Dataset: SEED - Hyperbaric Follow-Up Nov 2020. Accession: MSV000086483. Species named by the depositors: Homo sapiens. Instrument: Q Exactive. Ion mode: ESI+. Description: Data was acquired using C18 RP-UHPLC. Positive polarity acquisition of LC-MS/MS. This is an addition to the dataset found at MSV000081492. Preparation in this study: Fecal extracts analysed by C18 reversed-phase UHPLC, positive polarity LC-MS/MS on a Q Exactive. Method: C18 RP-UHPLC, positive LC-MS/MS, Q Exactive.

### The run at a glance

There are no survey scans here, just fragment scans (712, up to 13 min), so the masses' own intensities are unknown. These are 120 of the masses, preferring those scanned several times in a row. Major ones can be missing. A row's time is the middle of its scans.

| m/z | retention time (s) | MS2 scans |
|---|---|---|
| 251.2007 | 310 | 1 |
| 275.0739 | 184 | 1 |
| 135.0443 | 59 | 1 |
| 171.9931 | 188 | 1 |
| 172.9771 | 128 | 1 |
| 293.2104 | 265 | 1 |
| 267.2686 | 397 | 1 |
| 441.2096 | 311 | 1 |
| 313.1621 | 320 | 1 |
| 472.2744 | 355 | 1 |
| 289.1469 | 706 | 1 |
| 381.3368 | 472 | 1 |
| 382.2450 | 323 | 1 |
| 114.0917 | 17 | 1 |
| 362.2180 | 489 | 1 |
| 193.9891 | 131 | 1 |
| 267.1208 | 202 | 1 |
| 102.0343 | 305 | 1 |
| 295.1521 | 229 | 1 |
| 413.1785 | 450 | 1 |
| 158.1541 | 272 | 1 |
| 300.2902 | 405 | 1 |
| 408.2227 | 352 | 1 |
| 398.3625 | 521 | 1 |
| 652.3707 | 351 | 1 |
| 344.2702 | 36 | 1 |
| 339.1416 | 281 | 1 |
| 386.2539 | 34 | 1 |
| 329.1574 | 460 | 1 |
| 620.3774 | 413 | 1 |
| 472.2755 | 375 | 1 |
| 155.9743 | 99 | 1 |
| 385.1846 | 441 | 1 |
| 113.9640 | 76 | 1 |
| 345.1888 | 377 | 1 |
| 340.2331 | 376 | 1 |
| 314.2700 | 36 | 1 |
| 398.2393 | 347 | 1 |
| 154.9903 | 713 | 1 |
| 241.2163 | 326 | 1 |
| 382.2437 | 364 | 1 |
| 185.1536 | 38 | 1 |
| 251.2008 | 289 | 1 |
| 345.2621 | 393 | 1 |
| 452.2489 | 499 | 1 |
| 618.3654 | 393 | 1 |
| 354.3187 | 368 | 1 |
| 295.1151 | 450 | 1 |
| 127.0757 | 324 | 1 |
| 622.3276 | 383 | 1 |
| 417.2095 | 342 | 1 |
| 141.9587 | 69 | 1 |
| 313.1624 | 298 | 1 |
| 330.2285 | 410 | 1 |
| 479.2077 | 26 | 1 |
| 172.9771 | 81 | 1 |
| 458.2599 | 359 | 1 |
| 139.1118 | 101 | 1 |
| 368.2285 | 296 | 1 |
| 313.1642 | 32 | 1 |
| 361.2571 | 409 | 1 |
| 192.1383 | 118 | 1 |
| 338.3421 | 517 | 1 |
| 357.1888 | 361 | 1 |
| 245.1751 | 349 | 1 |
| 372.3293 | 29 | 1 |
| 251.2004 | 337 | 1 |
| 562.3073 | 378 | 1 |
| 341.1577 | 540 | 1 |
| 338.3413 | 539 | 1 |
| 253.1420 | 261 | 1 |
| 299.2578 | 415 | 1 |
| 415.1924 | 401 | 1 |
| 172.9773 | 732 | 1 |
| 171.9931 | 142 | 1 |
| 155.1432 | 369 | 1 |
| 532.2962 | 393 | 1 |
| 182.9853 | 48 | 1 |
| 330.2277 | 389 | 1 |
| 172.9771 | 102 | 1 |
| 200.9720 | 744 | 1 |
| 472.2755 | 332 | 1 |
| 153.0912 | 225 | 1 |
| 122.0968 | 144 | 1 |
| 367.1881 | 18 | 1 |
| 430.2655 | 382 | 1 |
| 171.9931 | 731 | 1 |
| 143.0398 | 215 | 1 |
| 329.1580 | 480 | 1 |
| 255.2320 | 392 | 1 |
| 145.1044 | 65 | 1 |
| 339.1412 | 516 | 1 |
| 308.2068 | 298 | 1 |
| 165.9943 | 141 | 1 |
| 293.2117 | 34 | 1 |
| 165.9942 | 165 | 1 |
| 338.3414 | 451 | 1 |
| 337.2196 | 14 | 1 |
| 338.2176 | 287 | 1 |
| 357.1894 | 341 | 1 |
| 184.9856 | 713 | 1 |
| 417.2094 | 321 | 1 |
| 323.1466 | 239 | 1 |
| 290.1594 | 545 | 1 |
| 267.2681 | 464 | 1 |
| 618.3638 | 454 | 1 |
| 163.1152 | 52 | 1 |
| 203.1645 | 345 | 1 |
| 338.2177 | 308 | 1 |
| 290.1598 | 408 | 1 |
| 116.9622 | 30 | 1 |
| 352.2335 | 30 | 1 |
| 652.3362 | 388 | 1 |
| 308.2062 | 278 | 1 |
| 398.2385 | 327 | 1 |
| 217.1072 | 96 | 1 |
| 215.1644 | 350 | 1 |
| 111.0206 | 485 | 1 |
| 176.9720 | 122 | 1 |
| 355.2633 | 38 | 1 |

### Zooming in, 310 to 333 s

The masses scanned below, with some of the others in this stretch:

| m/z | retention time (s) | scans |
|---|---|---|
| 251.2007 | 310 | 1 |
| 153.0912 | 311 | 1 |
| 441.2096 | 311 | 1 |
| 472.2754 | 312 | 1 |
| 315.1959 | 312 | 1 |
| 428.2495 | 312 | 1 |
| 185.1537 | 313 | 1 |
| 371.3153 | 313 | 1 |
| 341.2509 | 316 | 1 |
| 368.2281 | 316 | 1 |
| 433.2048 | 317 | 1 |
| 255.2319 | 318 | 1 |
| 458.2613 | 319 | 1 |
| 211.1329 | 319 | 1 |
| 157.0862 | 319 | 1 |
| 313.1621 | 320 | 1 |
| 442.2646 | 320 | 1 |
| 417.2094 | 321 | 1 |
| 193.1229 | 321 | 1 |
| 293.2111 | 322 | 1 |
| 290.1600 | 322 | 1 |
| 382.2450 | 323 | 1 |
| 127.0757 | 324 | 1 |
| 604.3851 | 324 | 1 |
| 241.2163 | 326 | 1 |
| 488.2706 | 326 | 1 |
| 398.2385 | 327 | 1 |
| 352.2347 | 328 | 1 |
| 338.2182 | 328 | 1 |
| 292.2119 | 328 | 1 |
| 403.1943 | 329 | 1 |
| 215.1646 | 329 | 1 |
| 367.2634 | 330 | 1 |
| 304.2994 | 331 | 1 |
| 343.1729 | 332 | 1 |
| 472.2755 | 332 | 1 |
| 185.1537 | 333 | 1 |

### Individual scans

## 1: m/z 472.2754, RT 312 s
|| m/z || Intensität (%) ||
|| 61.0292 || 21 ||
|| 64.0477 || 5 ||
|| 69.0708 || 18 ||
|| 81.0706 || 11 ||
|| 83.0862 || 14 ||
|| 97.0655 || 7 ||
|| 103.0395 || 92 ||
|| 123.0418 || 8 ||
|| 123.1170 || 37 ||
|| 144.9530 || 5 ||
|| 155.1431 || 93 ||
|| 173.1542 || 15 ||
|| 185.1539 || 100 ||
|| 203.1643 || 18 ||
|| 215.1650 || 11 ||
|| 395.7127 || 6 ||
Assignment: Likely formula C20H38O11 ([M+NH4]+, ion C20H42NO11+).
Fragment ions:
- 215.1650 C12H23O3+
- 203.1643 C11H23O3+
- 185.1539 C11H21O2+
- 173.1542 C10H21O2+
- 155.1431 C10H19O+
- 123.1170 C9H15+
- 103.0395 C4H7O3+
- 97.0655 C6H9O+
- 83.0862 C6H11+
- 81.0706 C6H9+
- 69.0708 C5H9+
- 61.0292 C2H5O2+

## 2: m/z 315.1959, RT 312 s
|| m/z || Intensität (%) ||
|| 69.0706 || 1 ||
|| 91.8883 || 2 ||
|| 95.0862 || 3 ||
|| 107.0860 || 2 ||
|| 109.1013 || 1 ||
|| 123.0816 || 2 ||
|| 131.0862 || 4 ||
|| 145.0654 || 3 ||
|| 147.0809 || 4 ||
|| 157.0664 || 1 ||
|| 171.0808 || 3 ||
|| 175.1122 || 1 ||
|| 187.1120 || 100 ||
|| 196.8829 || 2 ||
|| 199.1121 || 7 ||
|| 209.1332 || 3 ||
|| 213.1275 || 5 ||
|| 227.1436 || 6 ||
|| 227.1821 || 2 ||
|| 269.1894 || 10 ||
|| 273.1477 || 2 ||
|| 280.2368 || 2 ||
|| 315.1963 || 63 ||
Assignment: Level 2: 1,4a-dimethyl-9-oxo-7-propan-2-yl-3,4,10,10a-tetrahydro-2H-phenanthrene-1-carboxylic acid | C20H26O3 | [M+H]+ | CC(C)c1ccc2c(c1)C(=O)CC1C(C)(C(=O)O)CCCC21C. Class: Lipids and lipid-like molecules / Prenol lipids.
Fragment ions:
- 315.1963 C20H27O3+ precursor
- 227.1436 C16H19O+ (loss of C4H8O2)
- 213.1275 C15H17O+
- 209.1332 C16H17+
- 199.1121 C14H15O+
- 187.1120 C13H15O+
- 171.0808 C12H11O+
- 147.0809 C10H11O+
- 145.0654 C10H9O+
- 131.0862 C10H11+

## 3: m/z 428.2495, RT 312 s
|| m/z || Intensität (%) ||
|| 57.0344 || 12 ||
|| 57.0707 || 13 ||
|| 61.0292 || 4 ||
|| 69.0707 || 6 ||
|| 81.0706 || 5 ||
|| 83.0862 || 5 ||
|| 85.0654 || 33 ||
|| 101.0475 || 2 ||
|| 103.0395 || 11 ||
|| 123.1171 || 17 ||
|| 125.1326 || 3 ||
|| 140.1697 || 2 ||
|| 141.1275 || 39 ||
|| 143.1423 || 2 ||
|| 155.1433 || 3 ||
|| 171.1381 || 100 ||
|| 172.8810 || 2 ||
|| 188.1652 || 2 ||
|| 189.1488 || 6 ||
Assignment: Candidate ion formulas, none certain: C18H38NO10+ 0.86. If right, neutral C18H34O10, [M+NH4]+. If C18H38NO10+: assigned ions: 189.1488 C10H21O3+, 171.1381 C10H19O2+, 141.1275 C9H17O+, 123.1171 C9H15+, 103.0395 C4H7O3+, 85.0654 C5H9O+, 83.0862 C6H11+, 81.0706 C6H9+, 69.0707 C5H9+, 57.0707 C4H9+, 57.0344 C3H5O+.

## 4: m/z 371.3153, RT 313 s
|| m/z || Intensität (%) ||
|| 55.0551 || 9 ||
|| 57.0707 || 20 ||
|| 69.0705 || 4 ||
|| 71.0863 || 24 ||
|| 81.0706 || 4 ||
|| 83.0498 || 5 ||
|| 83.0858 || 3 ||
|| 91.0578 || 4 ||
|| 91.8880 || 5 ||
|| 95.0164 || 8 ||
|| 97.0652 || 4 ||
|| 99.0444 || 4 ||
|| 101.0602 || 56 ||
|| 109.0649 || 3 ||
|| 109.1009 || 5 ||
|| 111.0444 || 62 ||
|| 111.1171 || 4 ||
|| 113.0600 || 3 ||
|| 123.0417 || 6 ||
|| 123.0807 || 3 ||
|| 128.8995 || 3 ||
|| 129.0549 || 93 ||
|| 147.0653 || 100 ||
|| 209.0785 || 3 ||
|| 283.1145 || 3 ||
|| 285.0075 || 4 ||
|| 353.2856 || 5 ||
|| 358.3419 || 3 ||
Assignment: Tentative: Di(2-ethylhexyl) adipate (C22H42O4, [M+H]+), CCCCC(CC)COC(=O)CCCCC(=O)OCC(CC)CCCC, or a close isomer. Class: Lipids and lipid-like molecules / Fatty Acyls.
Fragment ions:
- 147.0653 C6H11O4+
- 129.0549 C6H9O3+
- 111.0444 C6H7O2+
- 101.0602 C5H9O2+
- 83.0498 C5H7O+
- 71.0863 C5H11+
- 57.0707 C4H9+
- 55.0551 C4H7+

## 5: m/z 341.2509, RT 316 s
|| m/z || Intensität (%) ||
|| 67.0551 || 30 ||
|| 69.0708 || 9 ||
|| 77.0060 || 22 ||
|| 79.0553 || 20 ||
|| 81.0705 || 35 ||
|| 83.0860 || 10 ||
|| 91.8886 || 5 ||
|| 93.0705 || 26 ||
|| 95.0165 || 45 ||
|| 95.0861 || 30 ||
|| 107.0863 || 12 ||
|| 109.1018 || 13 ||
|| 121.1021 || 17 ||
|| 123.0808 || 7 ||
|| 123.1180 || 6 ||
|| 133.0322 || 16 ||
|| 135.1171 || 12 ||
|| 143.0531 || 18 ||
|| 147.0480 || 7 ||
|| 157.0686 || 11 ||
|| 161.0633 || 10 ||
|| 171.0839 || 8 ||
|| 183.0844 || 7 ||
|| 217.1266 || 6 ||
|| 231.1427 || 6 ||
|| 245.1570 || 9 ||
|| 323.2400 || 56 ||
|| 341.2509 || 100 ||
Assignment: Low-mass fragments fit 135.1171 C10H15+, 123.1180 C9H15+, 123.0808 C8H11O+, 121.1021 C9H13+, 109.1018 C8H13+, 107.0863 C8H11+, 95.0861 C7H11+, 93.0705 C7H9+, 83.0860 C6H11+, 81.0705 C6H9+, 69.0708 C5H9+, 67.0551 C5H7+.

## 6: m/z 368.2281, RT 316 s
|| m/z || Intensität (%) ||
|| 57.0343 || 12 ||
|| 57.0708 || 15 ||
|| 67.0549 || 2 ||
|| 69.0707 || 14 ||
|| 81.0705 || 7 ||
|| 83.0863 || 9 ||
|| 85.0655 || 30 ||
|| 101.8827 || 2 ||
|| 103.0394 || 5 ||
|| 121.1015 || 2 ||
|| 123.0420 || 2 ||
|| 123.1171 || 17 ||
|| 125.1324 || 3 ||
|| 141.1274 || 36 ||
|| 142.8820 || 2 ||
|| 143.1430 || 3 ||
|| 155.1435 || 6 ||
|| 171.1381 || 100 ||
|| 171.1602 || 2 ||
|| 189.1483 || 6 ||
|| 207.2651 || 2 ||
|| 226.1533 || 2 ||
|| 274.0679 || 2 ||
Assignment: Likely formula C16H30O8 ([M+NH4]+, ion C16H34NO8+).
Fragment ions:
- 189.1483 C10H21O3+
- 171.1381 C10H19O2+
- 155.1435 C10H19O+
- 141.1274 C9H17O+
- 123.1171 C9H15+
- 103.0394 C4H7O3+
- 85.0655 C5H9O+
- 83.0863 C6H11+
- 81.0705 C6H9+
- 69.0707 C5H9+
- 57.0708 C4H9+
- 57.0343 C3H5O+

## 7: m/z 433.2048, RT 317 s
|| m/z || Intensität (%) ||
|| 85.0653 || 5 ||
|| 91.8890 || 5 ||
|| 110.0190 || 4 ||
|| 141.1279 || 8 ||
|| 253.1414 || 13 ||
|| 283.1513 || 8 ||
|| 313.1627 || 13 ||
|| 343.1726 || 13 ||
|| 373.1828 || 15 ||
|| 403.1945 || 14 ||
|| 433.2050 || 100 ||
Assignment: Precursor loses CH2O to 403.1945, C6H12O6 to 253.1414. Low-mass fragments fit 141.1279 C9H17O+, 85.0653 C5H9O+.

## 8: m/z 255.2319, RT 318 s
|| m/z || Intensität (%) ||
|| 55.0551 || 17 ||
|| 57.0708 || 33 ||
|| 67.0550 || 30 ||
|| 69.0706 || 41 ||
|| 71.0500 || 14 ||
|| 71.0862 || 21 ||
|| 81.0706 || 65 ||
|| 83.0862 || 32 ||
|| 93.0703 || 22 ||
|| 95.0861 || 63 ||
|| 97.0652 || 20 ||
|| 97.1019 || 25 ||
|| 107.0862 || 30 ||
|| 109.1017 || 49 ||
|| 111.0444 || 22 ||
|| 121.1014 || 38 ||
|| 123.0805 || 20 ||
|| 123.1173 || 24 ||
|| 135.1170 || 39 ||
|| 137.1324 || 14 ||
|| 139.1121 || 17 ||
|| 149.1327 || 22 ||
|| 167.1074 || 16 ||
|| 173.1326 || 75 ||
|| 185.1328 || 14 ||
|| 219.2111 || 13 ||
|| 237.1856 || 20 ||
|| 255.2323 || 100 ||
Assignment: The ion is C16H31O2+.
Fragment ions:
- 255.2323 C16H31O2+ precursor
- 219.2111 C16H27+ (loss of 2 H2O)
- 139.1121 C9H15O+
- 137.1324 C10H17+
- 135.1170 C10H15+
- 123.1173 C9H15+
- 123.0805 C8H11O+
- 121.1014 C9H13+
- 109.1017 C8H13+
- 107.0862 C8H11+
- 97.1019 C7H13+
- 97.0652 C6H9O+
- 95.0861 C7H11+
- 93.0703 C7H9+
- 83.0862 C6H11+
- 81.0706 C6H9+
- 71.0862 C5H11+
- 71.0500 C4H7O+
- 69.0706 C5H9+
- 67.0550 C5H7+
- 57.0708 C4H9+
- 55.0551 C4H7+

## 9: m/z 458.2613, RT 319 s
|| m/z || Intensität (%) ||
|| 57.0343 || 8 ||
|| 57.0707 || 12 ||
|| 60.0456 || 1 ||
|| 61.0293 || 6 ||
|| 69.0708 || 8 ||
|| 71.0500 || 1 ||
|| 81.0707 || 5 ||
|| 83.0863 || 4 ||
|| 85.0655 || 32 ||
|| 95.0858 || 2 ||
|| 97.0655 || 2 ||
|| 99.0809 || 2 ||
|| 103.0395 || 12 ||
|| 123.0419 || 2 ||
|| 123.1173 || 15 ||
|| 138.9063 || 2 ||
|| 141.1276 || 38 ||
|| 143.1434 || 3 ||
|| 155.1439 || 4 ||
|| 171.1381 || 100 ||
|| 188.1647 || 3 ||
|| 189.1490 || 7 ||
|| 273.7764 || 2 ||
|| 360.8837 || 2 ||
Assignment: Candidate ion formulas, none certain: C19H40NO11+ 0.23. Low-mass fragments fit 123.1173 C9H15+, 103.0395 C4H7O3+, 85.0655 C5H9O+, 69.0708 C5H9+, 61.0293 C2H5O2+, 57.0707 C4H9+, 57.0343 C3H5O+.

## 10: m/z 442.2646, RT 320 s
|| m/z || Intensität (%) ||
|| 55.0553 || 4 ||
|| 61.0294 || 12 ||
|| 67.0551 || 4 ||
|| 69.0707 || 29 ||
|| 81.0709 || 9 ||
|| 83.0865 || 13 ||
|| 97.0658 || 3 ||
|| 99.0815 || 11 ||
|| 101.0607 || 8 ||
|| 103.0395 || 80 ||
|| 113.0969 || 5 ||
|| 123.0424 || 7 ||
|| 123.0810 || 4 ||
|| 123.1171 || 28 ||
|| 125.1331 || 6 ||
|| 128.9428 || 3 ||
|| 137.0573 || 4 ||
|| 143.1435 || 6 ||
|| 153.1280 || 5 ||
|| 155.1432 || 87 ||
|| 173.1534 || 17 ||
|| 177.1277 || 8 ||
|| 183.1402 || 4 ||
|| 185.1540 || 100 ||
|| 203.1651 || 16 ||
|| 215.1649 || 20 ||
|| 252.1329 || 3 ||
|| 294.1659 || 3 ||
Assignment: Likely formula C19H36O10 ([M+NH4]+, ion C19H40NO10+).
Fragment ions:
- 215.1649 C12H23O3+
- 203.1651 C11H23O3+
- 185.1540 C11H21O2+
- 177.1277 C12H17O+
- 173.1534 C10H21O2+
- 155.1432 C10H19O+
- 153.1280 C10H17O+
- 143.1435 C9H19O+
- 125.1331 C9H17+
- 123.1171 C9H15+
- 113.0969 C7H13O+
- 103.0395 C4H7O3+
- 101.0607 C5H9O2+
- 99.0815 C6H11O+
- 83.0865 C6H11+
- 81.0709 C6H9+
- 69.0707 C5H9+
- 61.0294 C2H5O2+
- 55.0553 C4H7+

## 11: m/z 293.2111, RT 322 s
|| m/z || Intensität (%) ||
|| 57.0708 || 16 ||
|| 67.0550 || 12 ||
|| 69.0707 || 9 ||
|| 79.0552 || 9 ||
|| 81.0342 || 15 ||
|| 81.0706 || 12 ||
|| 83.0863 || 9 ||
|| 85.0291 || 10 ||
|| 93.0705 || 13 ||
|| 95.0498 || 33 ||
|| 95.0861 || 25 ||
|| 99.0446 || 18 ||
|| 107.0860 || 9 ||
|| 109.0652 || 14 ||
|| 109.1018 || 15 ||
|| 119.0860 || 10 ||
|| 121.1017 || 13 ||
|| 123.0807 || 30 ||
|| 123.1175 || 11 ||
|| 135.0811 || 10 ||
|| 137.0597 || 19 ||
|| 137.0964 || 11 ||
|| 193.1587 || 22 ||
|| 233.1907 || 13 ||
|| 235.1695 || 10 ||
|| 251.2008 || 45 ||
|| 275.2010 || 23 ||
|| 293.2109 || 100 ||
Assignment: The ion is C18H29O3+.
Fragment ions:
- 293.2109 C18H29O3+ precursor
- 275.2010 C18H27O2+ (loss of H2O)
- 251.2008 C16H27O2+ (loss of C2H2O)
- 235.1695 C15H23O2+ (loss of C3H6O)
- 233.1907 C16H25O+ (loss of C2H4O2)
- 193.1587 C13H21O+
- 137.0964 C9H13O+
- 137.0597 C8H9O2+
- 135.0811 C9H11O+
- 123.1175 C9H15+
- 123.0807 C8H11O+
- 121.1017 C9H13+
- 119.0860 C9H11+
- 109.1018 C8H13+
- 109.0652 C7H9O+
- 107.0860 C8H11+
- 99.0446 C5H7O2+
- 95.0861 C7H11+
- 95.0498 C6H7O+
- 93.0705 C7H9+
- 85.0291 C4H5O2+
- 83.0863 C6H11+
- 81.0706 C6H9+
- 81.0342 C5H5O+
- 79.0552 C6H7+
- 69.0707 C5H9+
- 67.0550 C5H7+
- 57.0708 C4H9+

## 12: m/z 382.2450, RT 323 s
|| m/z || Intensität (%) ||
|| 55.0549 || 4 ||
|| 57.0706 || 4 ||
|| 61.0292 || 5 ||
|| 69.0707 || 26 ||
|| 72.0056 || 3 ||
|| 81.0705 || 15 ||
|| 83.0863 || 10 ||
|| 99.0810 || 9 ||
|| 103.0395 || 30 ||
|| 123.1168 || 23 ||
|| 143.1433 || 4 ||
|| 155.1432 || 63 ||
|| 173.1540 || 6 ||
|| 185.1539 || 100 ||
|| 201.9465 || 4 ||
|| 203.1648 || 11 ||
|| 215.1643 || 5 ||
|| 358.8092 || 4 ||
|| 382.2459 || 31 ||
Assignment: Likely formula C17H32O8 ([M+NH4]+, ion C17H36NO8+).
Fragment ions:
- 382.2459 C17H36NO8+ precursor
- 215.1643 C12H23O3+
- 203.1648 C11H23O3+
- 185.1539 C11H21O2+
- 173.1540 C10H21O2+
- 155.1432 C10H19O+
- 143.1433 C9H19O+
- 123.1168 C9H15+
- 103.0395 C4H7O3+
- 99.0810 C6H11O+
- 83.0863 C6H11+
- 81.0705 C6H9+
- 69.0707 C5H9+
- 61.0292 C2H5O2+

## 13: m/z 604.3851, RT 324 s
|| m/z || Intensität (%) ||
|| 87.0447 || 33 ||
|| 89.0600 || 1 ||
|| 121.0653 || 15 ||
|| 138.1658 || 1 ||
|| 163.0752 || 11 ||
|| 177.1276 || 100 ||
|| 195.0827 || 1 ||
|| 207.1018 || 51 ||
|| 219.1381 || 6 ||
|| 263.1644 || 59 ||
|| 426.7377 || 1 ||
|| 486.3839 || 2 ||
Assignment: Likely Cc1cc(CCC(=O)OCCOCCOCCOC(=O)CCc2cc(C)c(O)c(C(C)(C)C)c2)cc(C(C)(C)C)c1O (C34H50O8, [M+NH4]+). Likely class: Benzene and substituted derivatives.
Fragment ions:
- 263.1644 C16H23O3+ from *CCOC(=O)CCc1cc(C)c(O)c(C(C)(C)C)c1
- 219.1381 C14H19O2+ from *C(=O)CCc1cc(C)c(O)c(C(C)(C)C)c1
- 207.1018 C12H15O3+
- 177.1276 C12H17O+ from *Cc1cc(C)c(O)c(C(C)(C)C)c1
- 163.0752 C10H11O2+
- 121.0653 C8H9O+
- 87.0447 C4H7O2+
Possible structures for C34H50O8 [M+NH4]+ (probability):
- Cc1cc(CCC(=O)OCCOCCOCCOC(=O)CCc2cc(C)c(O)c(C(C)(C)C)c2)cc(C(C)(C)C)c1O 0.85
- not listed 0.15

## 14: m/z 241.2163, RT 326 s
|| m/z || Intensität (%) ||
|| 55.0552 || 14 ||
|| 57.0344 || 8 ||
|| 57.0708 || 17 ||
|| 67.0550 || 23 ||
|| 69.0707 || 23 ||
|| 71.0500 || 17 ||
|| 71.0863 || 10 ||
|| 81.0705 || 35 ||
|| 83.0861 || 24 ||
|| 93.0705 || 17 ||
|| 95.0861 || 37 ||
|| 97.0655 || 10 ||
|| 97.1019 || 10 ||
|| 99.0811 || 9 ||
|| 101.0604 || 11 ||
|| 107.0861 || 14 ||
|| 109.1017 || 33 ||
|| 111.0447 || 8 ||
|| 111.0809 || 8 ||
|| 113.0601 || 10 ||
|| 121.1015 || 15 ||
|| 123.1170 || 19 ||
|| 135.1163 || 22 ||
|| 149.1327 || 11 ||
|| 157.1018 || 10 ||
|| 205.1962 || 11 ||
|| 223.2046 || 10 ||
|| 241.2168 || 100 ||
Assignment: The ion is C15H29O2+.
Fragment ions:
- 241.2168 C15H29O2+ precursor
- 205.1962 C15H25+ (loss of 2 H2O)
- 123.1170 C9H15+
- 121.1015 C9H13+
- 113.0601 C6H9O2+
- 111.0809 C7H11O+
- 109.1017 C8H13+
- 107.0861 C8H11+
- 101.0604 C5H9O2+
- 99.0811 C6H11O+
- 97.1019 C7H13+
- 97.0655 C6H9O+
- 95.0861 C7H11+
- 93.0705 C7H9+
- 83.0861 C6H11+
- 81.0705 C6H9+
- 71.0863 C5H11+
- 71.0500 C4H7O+
- 69.0707 C5H9+
- 67.0550 C5H7+
- 57.0708 C4H9+
- 57.0344 C3H5O+
- 55.0552 C4H7+

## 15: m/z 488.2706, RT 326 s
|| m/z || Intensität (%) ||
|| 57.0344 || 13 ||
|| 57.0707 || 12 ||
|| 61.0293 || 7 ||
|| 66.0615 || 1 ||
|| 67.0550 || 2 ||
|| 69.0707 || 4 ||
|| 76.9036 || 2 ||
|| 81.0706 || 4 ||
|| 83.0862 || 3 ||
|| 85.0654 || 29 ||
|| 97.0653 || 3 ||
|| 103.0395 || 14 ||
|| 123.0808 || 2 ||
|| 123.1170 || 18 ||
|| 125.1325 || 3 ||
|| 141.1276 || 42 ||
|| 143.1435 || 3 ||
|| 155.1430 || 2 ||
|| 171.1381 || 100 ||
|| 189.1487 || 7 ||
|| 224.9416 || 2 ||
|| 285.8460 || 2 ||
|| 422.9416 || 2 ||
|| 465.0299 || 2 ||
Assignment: Candidate ion formulas, none certain: C20H42NO12+ 0.87. If right, neutral C20H38O12, [M+NH4]+. If C20H42NO12+: assigned product ions: 189.1487 C10H21O3+, 171.1381 C10H19O2+, 141.1276 C9H17O+, 123.1170 C9H15+, 103.0395 C4H7O3+, 85.0654 C5H9O+, 61.0293 C2H5O2+, 57.0707 C4H9+, 57.0344 C3H5O+.

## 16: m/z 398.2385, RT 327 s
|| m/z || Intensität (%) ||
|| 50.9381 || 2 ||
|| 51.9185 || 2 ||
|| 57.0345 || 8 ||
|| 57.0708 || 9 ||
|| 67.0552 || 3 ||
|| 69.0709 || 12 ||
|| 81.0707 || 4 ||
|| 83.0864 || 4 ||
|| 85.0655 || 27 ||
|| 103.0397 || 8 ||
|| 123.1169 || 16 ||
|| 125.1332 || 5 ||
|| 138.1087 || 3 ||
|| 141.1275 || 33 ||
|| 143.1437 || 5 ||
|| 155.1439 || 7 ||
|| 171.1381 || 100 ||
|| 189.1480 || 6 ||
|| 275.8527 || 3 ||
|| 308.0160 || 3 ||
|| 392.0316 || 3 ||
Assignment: Tentative composition C17H36NO9+.
Fragment ions:
- 171.1381 C10H19O2+
- 155.1439 C10H19O+
- 143.1437 C9H19O+
- 141.1275 C9H17O+
- 125.1332 C9H17+
- 123.1169 C9H15+
- 103.0397 C4H7O3+
- 85.0655 C5H9O+
- 83.0864 C6H11+
- 69.0709 C5H9+
- 57.0708 C4H9+
- 57.0345 C3H5O+

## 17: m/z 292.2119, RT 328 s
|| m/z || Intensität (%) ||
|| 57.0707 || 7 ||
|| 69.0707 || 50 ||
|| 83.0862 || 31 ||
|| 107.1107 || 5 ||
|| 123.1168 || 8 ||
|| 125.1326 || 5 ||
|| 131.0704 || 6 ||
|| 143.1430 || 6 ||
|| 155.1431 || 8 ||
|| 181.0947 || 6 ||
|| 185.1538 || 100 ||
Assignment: The ion is C14H30NO5+. Likely class: Carboxylic acids and derivatives.
Fragment ions:
- 185.1538 C11H21O2+
- 155.1431 C10H19O+
- 143.1430 C9H19O+
- 131.0704 C6H11O3+
- 125.1326 C9H17+
- 123.1168 C9H15+
- 83.0862 C6H11+
- 69.0707 C5H9+
- 57.0707 C4H9+

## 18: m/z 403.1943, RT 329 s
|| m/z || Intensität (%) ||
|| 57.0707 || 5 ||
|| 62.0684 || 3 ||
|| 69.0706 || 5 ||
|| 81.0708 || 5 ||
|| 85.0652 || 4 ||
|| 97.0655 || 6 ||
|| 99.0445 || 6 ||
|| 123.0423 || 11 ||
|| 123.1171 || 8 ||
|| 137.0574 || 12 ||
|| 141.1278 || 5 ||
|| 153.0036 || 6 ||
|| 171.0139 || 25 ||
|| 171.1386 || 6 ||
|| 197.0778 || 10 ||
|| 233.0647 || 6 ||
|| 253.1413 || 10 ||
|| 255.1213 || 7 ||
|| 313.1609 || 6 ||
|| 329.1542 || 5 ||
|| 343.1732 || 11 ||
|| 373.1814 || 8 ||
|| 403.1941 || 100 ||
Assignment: Precursor loses C2H4O2 to 343.1732. Low-mass fragments fit 171.1386 C10H19O2+, 141.1278 C9H17O+, 123.1171 C9H15+, 99.0445 C5H7O2+, 97.0655 C6H9O+, 85.0652 C5H9O+, 81.0708 C6H9+, 69.0706 C5H9+, 57.0707 C4H9+.

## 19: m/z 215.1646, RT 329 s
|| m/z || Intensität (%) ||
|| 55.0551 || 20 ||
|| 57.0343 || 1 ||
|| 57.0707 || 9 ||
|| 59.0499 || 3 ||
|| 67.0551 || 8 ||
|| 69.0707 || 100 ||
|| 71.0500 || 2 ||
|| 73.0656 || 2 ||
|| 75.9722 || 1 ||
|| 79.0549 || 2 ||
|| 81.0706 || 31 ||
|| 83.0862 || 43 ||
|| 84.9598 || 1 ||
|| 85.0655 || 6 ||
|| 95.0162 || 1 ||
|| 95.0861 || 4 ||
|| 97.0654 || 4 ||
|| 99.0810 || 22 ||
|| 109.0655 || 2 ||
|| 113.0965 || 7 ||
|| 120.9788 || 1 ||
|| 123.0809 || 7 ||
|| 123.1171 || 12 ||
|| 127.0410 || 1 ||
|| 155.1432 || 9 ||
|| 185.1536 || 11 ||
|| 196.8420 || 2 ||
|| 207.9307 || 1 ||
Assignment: The ion is C12H23O3+.
Fragment ions:
- 185.1536 C11H21O2+ (loss of CH2O)
- 155.1432 C10H19O+ (loss of C2H4O2)
- 123.1171 C9H15+ (loss of C3H8O3)
- 113.0965 C7H13O+
- 99.0810 C6H11O+
- 97.0654 C6H9O+
- 85.0655 C5H9O+
- 83.0862 C6H11+
- 81.0706 C6H9+
- 69.0707 C5H9+
- 67.0551 C5H7+
- 57.0707 C4H9+
- 55.0551 C4H7+

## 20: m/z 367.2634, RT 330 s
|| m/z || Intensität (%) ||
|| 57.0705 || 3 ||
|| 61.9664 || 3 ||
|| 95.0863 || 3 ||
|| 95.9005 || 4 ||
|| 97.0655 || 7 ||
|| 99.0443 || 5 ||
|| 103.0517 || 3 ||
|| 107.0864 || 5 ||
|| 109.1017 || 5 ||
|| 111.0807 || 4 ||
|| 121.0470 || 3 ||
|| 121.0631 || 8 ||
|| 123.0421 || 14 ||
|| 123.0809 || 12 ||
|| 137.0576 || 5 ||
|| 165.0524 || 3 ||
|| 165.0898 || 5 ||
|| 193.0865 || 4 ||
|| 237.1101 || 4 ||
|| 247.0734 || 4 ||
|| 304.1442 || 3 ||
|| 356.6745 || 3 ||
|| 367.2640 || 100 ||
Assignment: Low-mass fragments fit 123.0809 C8H11O+, 111.0807 C7H11O+, 109.1017 C8H13+, 107.0864 C8H11+, 99.0443 C5H7O2+, 97.0655 C6H9O+, 95.0863 C7H11+, 57.0705 C4H9+.

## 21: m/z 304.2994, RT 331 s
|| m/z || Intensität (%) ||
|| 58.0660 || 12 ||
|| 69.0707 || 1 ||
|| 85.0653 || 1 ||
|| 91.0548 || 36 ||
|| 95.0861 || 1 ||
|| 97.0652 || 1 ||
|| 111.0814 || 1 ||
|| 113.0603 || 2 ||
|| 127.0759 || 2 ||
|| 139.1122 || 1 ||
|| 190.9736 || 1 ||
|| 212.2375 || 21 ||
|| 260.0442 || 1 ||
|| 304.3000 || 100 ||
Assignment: Benzododecinium, CCCCCCCCCCCC[N+](C)(C)Cc1ccccc1 or a close isomer (C21H38N, [M]+). Likely class: Benzene and substituted derivatives.
Fragment ions:
- 304.3000 C21H38N+ precursor
- 212.2375 C14H30N+ (loss of C7H8)
- 91.0548 C7H7+
- 58.0660 C3H8N+
Possible structures for C21H38N [M]+ (probability):
- Benzododecinium, CCCCCCCCCCCC[N+](C)(C)Cc1ccccc1 0.48
- not listed 0.52

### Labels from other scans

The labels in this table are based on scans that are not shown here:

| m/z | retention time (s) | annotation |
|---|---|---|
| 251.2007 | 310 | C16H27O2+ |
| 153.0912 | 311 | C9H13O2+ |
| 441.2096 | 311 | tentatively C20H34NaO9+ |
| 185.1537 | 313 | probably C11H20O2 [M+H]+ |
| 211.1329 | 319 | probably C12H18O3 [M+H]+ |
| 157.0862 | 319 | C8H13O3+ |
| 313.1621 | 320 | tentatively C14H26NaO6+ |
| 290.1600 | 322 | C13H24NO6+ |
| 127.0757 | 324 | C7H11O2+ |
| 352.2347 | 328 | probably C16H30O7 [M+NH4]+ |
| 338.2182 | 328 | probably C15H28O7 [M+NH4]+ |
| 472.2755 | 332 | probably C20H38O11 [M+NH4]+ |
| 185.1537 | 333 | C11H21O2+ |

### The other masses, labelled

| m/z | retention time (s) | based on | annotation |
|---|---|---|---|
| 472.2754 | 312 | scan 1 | probably C20H38O11 [M+NH4]+ |
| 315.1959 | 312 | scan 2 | putatively 1,4a-dimethyl-9-oxo-7-propan-2-yl-3,4,10,10a-tetrahydro-2H-phenanthrene-1-carboxylic acid, C20H26O3 [M+H]+ |
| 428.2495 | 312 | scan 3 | unknown |
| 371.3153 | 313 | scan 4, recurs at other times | tentatively Di(2-ethylhexyl) adipate or an isomer, C22H42O4 [M+H]+, usually a lab contaminant (perhaps background, or a peak's tail) |
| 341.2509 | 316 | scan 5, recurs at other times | unknown (perhaps background, or a peak's tail) |
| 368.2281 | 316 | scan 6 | probably C16H30O8 [M+NH4]+ |
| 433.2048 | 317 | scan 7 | unknown |
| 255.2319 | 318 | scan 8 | C16H31O2+ |
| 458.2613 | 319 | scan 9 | unknown |
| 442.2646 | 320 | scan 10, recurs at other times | probably C19H36O10 [M+NH4]+ (perhaps background, or a peak's tail) |
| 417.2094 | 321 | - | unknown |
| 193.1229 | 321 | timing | probably [M+H-H2O]+ of the molecule that gives 211.1329 (C12H18O3) |
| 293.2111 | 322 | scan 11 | C18H29O3+ |
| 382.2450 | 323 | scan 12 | probably C17H32O8 [M+NH4]+ |
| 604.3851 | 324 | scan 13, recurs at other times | likely Cc1cc(CCC(=O)OCCOCCOCCOC(=O)CCc2cc(C)c(O)c(C(C)(C)C)c2)cc(C(C)(C)C)c1O, C34H50O8 [M+NH4]+, usually a lab contaminant (perhaps background, or a peak's tail) |
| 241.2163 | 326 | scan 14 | C15H29O2+ |
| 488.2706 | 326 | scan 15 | unknown |
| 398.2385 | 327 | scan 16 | tentatively C17H36NO9+ |
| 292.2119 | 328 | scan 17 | C14H30NO5+ |
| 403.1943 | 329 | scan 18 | unknown |
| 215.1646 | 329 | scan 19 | C12H23O3+ |
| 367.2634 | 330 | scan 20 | unknown |
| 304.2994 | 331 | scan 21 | Benzododecinium or an isomer, C21H38N [M]+, usually a lab contaminant |
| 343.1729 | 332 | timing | probably [M+Na]+ of the molecule that gives 338.2182 (C15H28O7) |

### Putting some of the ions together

- At 319 s, 2 masses probably come from one molecule, C12H18O3: 211.1329 [M+H]+ and 193.1229 [M+H-H2O]+.
- At 328 s, 2 masses probably come from one molecule, C15H28O7: 338.2182 [M+NH4]+ and 343.1729 [M+Na]+.